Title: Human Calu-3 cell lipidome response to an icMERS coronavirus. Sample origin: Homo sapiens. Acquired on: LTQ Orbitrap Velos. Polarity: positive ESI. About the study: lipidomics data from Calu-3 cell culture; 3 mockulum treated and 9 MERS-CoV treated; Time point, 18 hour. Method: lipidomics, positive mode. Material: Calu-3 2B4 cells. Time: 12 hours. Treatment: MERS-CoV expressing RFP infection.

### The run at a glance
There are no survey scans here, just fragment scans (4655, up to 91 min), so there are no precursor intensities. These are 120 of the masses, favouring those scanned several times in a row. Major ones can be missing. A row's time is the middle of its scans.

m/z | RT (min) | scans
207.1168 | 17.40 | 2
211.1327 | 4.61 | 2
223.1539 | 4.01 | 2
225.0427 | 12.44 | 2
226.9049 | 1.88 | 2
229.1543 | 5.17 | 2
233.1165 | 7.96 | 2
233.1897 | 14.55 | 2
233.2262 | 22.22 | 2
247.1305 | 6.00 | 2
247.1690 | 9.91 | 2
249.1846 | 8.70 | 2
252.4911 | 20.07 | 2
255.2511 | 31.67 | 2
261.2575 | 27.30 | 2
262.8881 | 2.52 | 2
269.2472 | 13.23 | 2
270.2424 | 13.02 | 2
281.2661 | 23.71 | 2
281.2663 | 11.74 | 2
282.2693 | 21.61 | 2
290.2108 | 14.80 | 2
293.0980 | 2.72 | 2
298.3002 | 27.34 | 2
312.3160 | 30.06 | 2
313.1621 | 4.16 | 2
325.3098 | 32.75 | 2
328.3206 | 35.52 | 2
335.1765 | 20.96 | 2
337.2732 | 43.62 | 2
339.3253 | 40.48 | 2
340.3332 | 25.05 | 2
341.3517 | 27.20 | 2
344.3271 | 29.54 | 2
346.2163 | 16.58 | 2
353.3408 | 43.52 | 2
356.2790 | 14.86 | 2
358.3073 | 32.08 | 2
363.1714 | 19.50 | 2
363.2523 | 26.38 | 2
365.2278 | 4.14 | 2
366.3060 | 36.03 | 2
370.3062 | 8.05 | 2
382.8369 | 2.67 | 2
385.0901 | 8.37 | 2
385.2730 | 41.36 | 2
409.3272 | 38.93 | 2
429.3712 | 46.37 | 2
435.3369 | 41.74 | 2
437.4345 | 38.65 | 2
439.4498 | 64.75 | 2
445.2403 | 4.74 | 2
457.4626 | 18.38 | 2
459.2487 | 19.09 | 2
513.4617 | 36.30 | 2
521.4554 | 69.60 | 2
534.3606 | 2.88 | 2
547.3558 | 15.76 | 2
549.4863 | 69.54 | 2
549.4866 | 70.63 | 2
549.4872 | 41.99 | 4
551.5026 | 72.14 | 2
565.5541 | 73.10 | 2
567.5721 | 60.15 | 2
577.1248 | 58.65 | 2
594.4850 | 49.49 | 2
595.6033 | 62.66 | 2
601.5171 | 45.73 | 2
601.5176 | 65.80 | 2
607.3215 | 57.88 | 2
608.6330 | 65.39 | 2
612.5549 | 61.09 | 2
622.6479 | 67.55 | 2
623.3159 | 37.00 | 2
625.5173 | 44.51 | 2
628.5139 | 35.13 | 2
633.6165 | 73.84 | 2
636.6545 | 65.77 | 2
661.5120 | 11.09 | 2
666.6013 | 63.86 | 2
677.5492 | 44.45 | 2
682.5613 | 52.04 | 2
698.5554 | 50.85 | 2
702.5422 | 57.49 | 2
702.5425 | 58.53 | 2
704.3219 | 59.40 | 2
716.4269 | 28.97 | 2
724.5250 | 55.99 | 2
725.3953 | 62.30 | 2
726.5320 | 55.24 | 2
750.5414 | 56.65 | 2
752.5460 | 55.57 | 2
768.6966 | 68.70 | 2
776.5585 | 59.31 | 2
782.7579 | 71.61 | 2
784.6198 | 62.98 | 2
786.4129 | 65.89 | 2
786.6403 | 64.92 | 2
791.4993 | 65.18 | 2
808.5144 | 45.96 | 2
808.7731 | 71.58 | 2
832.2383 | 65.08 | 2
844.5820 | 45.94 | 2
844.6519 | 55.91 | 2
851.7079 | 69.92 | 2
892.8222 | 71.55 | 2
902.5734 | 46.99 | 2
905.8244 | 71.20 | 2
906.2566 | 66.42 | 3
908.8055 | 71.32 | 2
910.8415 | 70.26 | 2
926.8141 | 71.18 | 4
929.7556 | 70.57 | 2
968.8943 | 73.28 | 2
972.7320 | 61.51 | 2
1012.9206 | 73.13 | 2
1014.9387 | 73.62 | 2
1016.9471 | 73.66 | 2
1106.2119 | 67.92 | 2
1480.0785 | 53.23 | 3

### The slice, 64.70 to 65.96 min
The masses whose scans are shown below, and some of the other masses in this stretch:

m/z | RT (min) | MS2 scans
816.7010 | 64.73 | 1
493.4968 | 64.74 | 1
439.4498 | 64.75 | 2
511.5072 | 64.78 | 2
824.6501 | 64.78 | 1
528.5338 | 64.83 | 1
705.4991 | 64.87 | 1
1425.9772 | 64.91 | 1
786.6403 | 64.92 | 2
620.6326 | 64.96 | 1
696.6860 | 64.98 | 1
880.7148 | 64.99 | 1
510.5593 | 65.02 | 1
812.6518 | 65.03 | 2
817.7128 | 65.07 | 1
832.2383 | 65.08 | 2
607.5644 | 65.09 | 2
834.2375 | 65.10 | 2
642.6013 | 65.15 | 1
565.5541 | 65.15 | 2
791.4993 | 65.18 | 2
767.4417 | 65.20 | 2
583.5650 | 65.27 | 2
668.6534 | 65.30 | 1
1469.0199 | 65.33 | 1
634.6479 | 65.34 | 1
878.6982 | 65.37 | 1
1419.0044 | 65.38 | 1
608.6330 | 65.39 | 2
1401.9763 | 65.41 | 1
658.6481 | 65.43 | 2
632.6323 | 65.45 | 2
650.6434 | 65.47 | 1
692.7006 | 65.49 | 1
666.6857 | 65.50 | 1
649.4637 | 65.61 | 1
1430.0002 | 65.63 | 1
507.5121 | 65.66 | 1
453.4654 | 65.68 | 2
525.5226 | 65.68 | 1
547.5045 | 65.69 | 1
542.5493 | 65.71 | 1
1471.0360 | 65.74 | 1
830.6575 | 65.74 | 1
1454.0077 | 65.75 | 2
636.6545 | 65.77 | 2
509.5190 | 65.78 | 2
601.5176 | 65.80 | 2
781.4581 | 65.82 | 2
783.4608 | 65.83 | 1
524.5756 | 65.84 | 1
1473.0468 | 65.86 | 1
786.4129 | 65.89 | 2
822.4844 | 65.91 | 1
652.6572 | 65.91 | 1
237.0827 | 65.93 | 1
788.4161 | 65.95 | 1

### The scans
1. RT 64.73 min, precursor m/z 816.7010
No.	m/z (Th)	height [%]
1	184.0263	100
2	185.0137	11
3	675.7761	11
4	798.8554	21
Tentative composition C47H96N2O6P+. The selected precursor is its M+1 isotope peak.

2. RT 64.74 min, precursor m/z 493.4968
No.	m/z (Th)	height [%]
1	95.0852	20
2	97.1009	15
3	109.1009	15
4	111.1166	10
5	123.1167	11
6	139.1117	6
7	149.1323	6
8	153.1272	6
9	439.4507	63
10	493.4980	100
Tentative composition C33H65O2+. This scan alone may not settle the call. (p = 0.70).
Assigned peaks:
493.4980: C33H65O2+ (precursor)
439.4507: C29H59O2+ (C4H6 lost)
153.1272: C10H17O+
149.1323: C11H17+
139.1117: C9H15O+
123.1167: C9H15+
111.1166: C8H15+
109.1009: C8H13+
97.1009: C7H13+
95.0852: C7H11+

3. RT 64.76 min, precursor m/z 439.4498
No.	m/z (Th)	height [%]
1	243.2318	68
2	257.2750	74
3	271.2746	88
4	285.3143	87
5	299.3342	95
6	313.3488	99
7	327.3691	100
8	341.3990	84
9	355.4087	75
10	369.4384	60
The ion is C29H59O2+. This scan alone may not settle the call. Much of the strong signal is not assigned to this ion.

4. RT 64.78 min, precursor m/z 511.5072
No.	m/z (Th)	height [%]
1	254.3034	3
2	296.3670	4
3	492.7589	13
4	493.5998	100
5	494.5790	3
Reads as inorganic or metal-containing ion. (p = 0.65)

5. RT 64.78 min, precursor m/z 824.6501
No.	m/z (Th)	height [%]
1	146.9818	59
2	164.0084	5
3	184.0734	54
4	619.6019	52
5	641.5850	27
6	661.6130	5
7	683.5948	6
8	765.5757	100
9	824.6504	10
Tentative composition C46H92NNaO7P+. (p = 0.64). Likely class: Glycerophospholipids.
Assigned peaks:
824.6504: C46H92NNaO7P+ (precursor)
765.5757: C43H83NaO7P+ (C3H9N lost)
164.0084: C2H8NNaO4P+
146.9818: C2H5NaO4P+

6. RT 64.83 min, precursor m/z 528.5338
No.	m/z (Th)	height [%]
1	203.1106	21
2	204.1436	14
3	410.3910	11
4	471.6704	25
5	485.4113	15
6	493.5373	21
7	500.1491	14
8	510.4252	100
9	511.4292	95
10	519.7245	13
Tentative composition C33H70NO3+. This scan alone may not settle the call. Much of the strong signal is not assigned to this ion.

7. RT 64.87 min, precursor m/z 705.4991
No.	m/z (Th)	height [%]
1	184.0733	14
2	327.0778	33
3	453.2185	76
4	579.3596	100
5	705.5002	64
Tentative composition C45H70O4P+. This scan alone may not settle the call. (p = 0.71).
Assigned peaks:
705.5002: C45H70O4P+ (precursor)
579.3596: C36H52O4P+
453.2185: C27H34O4P+
327.0778: C18H16O4P+
Ranked candidates for C45H69O4P [M+H]+:
tris(4-nonylphenyl) phosphate, CCCCCCCCCc1ccc(OP(=O)(Oc2ccc(CCCCCCCCC)cc2)Oc2ccc(CCCCCCCCC)cc2)cc1, p=5%
tris(2-nonylphenyl) phosphate, CCCCCCCCCc1ccccc1OP(=O)(Oc1ccccc1CCCCCCCCC)Oc1ccccc1CCCCCCCCC, p=5%
not listed, p=90%

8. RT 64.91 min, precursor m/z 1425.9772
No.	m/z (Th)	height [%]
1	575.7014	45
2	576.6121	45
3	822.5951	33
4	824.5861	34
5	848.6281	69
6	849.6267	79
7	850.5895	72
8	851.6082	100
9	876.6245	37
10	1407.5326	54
Tentative composition C79H143O17P2+. This ion alone may not settle the call. Much of the strong signal is not assigned to this ion.

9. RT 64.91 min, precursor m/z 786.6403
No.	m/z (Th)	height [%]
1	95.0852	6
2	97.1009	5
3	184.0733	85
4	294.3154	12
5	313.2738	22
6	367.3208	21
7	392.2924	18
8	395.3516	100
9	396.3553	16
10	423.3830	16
A weak lead: PE O-40:2, C45H88NO7P, [M+H]+. (p = 0.55).
Assigned peaks:
423.3830: C27H51O3+
395.3516: C25H47O3+
392.2924: C20H43NO4P+
367.3208: C23H43O3+
313.2738: C19H37O3+
294.3154: C20H40N+
184.0733: C5H15NO4P+
97.1009: C7H13+
95.0852: C7H11+

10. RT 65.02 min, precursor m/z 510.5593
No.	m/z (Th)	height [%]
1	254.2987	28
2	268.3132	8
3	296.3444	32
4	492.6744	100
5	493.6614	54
The ion is C34H72NO+. This scan alone may not settle the call.

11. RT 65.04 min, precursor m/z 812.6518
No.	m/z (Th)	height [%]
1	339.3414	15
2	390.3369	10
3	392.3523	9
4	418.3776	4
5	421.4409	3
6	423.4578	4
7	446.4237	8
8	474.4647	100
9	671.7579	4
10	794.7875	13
The ion is C47H91NO7P+. This scan alone may not settle the call.

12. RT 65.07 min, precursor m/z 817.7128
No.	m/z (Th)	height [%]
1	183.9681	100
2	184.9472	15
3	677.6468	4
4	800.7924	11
Tentative composition C47H98N2O6P+. This scan alone may not settle the call.

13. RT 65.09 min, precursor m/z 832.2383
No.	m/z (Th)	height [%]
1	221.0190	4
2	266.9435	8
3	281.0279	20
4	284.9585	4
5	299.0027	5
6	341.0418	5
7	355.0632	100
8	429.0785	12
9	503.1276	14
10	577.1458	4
Reads as siloxane background ion. This scan alone may not settle the call. (p = 0.93)

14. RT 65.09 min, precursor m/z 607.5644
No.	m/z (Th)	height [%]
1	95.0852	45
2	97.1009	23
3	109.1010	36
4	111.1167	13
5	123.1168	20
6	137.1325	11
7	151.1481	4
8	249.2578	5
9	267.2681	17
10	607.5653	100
The ion is C39H75O4+. (p = 1.00). Likely class: Glycerolipids.
Assigned peaks:
607.5653: C39H75O4+ (precursor)
267.2681: C18H35O+
249.2578: C18H33+
151.1481: C11H19+
137.1325: C10H17+
123.1168: C9H15+
111.1167: C8H15+
109.1010: C8H13+
97.1009: C7H13+
95.0852: C7H11+

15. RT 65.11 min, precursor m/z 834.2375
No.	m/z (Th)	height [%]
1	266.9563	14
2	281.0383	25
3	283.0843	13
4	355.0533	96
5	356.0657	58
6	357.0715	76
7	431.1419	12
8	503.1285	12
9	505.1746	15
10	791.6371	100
Reads as siloxane background ion. This scan alone may not settle the call. (p = 0.93)

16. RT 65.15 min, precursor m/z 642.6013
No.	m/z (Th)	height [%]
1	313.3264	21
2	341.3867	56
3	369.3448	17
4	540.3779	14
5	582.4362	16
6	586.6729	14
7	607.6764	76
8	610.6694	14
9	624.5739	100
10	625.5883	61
Tentative composition C39H80NO5+.

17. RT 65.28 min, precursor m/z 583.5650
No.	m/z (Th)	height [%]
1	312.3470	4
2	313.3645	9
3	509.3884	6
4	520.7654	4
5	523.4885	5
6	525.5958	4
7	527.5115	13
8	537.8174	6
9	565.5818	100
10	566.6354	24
Tentative composition C37H75O4+. This scan alone may not settle the call.

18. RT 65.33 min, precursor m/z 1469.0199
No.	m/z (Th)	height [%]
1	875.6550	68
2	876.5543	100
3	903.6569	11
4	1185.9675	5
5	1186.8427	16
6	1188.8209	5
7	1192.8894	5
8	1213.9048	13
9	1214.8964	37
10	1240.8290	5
Tentative composition C81H148NO17P2+. Much of the strong signal is not assigned to this ion.

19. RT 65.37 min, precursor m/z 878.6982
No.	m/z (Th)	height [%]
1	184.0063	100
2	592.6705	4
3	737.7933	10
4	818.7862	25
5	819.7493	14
A weak lead: PC 44:3, C52H98NO8P, [M+H-H2O]+. (p = 0.65)

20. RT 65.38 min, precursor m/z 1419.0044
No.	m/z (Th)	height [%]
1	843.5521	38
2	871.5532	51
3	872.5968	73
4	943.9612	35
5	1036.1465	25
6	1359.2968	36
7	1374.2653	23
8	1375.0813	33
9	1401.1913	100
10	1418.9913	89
Tentative composition C77H146NO17P2+. Much of the strong signal is not assigned to this ion.

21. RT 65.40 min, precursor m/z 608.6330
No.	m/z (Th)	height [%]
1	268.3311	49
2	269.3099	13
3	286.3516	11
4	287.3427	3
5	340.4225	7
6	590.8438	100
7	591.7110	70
The ion is C40H82NO2+. This scan alone may not settle the call. Much of the strong signal is not assigned to this ion.

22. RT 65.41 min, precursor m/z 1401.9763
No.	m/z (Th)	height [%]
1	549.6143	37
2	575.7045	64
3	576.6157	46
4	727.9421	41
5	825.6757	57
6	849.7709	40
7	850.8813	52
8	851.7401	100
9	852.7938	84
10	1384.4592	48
Tentative composition C77H143O17P2+. This ion alone may not settle the call. Much of the strong signal is not assigned to this ion.

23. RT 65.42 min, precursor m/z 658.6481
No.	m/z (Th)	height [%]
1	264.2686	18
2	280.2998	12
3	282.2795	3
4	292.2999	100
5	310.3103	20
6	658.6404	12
The ion is C44H84NO2+. (p = 1.00). Likely class: Sphingolipids.
Assigned peaks:
310.3103: C20H40NO+
292.2999: C20H38N+
280.2998: C19H38N+
264.2686: C18H34N+

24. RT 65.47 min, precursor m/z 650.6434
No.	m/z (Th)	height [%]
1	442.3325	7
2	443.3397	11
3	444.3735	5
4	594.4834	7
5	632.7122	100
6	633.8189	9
The ion is C42H84NO3+. This scan alone may not settle the call.

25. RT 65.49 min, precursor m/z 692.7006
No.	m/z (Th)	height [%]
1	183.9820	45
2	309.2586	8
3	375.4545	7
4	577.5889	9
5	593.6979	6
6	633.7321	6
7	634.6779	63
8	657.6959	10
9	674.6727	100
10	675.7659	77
Reads as inorganic or metal-containing ion. (p = 0.65)

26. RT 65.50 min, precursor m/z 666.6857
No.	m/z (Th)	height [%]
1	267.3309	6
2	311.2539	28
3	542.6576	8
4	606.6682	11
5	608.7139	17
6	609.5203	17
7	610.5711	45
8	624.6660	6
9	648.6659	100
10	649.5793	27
Reads as inorganic or metal-containing ion. (p = 0.65)

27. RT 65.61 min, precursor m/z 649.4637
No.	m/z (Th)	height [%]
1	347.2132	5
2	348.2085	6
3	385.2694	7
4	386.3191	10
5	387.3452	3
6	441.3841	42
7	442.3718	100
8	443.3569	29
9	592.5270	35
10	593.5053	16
Tentative composition C42H64O3P+. The selected precursor is its M+2 isotope peak. (p = 0.65)

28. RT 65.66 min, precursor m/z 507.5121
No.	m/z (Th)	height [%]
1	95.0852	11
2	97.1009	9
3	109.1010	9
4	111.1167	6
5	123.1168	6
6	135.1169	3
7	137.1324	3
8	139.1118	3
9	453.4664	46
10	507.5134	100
Tentative composition C34H67O2+. (p = 0.52).
Assigned peaks:
507.5134: C34H67O2+ (precursor)
453.4664: C30H61O2+ (C4H6 lost)
139.1118: C9H15O+
137.1324: C10H17+
135.1169: C10H15+
123.1168: C9H15+
111.1167: C8H15+
109.1010: C8H13+
97.1009: C7H13+
95.0852: C7H11+

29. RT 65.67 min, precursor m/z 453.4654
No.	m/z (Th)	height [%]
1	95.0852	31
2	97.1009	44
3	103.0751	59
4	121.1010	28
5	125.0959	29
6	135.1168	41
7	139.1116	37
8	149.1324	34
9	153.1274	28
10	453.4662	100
[M+H]+ of C30H60O2; a weak lead is methyl nonacosanoate, CCCCCCCCCCCCCCCCCCCCCCCCCCCCC(=O)OC or something close to it. (p = 0.51). Likely class: Fatty Acyls.
Assigned peaks:
453.4662: C30H61O2+ (precursor)
153.1274: C10H17O+
149.1324: C11H17+
139.1116: C9H15O+
135.1168: C10H15+
125.0959: C8H13O+
121.1010: C9H13+
103.0751: C5H11O2+
97.1009: C7H13+
95.0852: C7H11+
Ranked candidates for C30H60O2 [M+H]+:
methyl nonacosanoate, CCCCCCCCCCCCCCCCCCCCCCCCCCCCC(=O)OC, p=37%
ethyl octacosanoate, CCCCCCCCCCCCCCCCCCCCCCCCCCCC(=O)OCC, p=6%
Octyl docosanoate, CCCCCCCCCCCCCCCCCCCCCC(=O)OCCCCCCCC, p=4%
not listed, p=53%

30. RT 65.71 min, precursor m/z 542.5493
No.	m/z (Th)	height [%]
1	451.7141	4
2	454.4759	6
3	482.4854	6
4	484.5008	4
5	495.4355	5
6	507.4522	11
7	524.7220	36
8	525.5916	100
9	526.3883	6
Tentative composition C34H72NO3+. This scan alone may not settle the call. Much of the strong signal is not assigned to this ion.

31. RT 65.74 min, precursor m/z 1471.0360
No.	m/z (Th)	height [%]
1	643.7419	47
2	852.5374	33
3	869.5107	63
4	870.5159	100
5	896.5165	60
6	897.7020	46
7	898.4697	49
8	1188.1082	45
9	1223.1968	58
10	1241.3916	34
Tentative composition C81H150NO17P2+. Much of the strong signal is not assigned to this ion.

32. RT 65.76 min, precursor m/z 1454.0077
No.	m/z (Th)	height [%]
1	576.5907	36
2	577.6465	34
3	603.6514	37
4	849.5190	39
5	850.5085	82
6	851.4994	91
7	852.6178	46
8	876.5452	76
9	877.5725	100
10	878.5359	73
Tentative composition C81H147O17P2+. This ion alone may not settle the call. Much of the strong signal is not assigned to this ion.

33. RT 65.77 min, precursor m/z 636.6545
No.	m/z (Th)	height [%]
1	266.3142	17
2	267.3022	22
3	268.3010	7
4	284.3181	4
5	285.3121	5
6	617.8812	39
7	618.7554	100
Reads as inorganic or metal-containing ion. This scan alone may not settle the call. (p = 0.78)

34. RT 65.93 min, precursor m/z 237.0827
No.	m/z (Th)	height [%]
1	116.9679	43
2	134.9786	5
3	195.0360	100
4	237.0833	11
Reads as inorganic or metal-containing ion. (p = 0.93)

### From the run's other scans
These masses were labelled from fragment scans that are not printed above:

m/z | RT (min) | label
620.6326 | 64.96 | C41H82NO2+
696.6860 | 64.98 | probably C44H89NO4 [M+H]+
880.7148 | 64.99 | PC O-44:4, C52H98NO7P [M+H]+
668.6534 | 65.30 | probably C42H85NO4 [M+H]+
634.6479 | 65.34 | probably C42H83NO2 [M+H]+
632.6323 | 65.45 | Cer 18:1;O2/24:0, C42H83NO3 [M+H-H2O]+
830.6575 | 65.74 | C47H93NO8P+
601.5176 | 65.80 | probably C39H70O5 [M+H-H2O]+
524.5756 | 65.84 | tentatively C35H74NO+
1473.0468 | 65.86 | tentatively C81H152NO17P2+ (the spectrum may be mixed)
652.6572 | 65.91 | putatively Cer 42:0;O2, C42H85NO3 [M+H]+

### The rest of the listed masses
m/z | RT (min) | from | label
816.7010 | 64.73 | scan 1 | perhaps an isotope peak of C47H96N2O6P+
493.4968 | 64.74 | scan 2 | tentatively C33H65O2+
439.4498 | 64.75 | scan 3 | probably C29H59O2+ (the spectrum may be mixed)
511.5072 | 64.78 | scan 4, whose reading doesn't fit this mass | unknown
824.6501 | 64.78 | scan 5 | tentatively C46H92NNaO7P+
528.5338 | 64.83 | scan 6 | tentatively C33H70NO3+ (the spectrum may be mixed)
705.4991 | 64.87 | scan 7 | tentatively C45H70O4P+
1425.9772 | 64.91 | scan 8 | tentatively C79H143O17P2+ (the spectrum may be mixed)
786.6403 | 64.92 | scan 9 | tentatively PE O-40:2, C45H88NO7P [M+H]+
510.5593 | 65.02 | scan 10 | probably C34H72NO+
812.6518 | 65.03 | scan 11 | probably C47H91NO7P+
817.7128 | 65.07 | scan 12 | tentatively C47H98N2O6P+
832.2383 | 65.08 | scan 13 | probably a siloxane background ion
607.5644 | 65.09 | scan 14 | C39H75O4+
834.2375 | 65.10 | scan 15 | probably a siloxane background ion
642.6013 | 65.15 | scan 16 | tentatively C39H80NO5+
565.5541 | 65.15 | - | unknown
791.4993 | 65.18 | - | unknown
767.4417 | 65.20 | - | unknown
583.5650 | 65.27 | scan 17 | tentatively C37H75O4+
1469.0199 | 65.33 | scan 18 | tentatively C81H148NO17P2+ (the spectrum may be mixed)
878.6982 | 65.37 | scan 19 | tentatively PC 44:3, C52H98NO8P [M+H-H2O]+
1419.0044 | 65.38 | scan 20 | tentatively C77H146NO17P2+ (the spectrum may be mixed)
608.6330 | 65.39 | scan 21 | probably C40H82NO2+ (the spectrum may be mixed)
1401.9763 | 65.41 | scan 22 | tentatively C77H143O17P2+ (the spectrum may be mixed)
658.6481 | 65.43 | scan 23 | C44H84NO2+
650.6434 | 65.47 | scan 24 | probably C42H84NO3+
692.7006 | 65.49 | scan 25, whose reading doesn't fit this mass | unknown
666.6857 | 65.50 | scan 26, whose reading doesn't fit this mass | unknown
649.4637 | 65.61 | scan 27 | perhaps an isotope peak of C42H64O3P+
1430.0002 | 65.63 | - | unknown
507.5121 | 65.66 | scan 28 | tentatively C34H67O2+
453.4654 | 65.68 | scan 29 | tentatively methyl nonacosanoate or an isomer, C30H60O2 [M+H]+
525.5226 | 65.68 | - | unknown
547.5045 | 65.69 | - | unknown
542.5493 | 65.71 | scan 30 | tentatively C34H72NO3+ (the spectrum may be mixed)
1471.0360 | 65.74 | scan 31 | tentatively C81H150NO17P2+ (the spectrum may be mixed)
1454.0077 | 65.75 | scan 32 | tentatively C81H147O17P2+ (the spectrum may be mixed)
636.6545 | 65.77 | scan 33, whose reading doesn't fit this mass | unknown
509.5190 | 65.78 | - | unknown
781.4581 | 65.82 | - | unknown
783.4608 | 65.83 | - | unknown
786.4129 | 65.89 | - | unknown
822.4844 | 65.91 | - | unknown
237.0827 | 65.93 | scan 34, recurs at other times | probably an inorganic or metal-containing ion (perhaps background, or a peak's tail)
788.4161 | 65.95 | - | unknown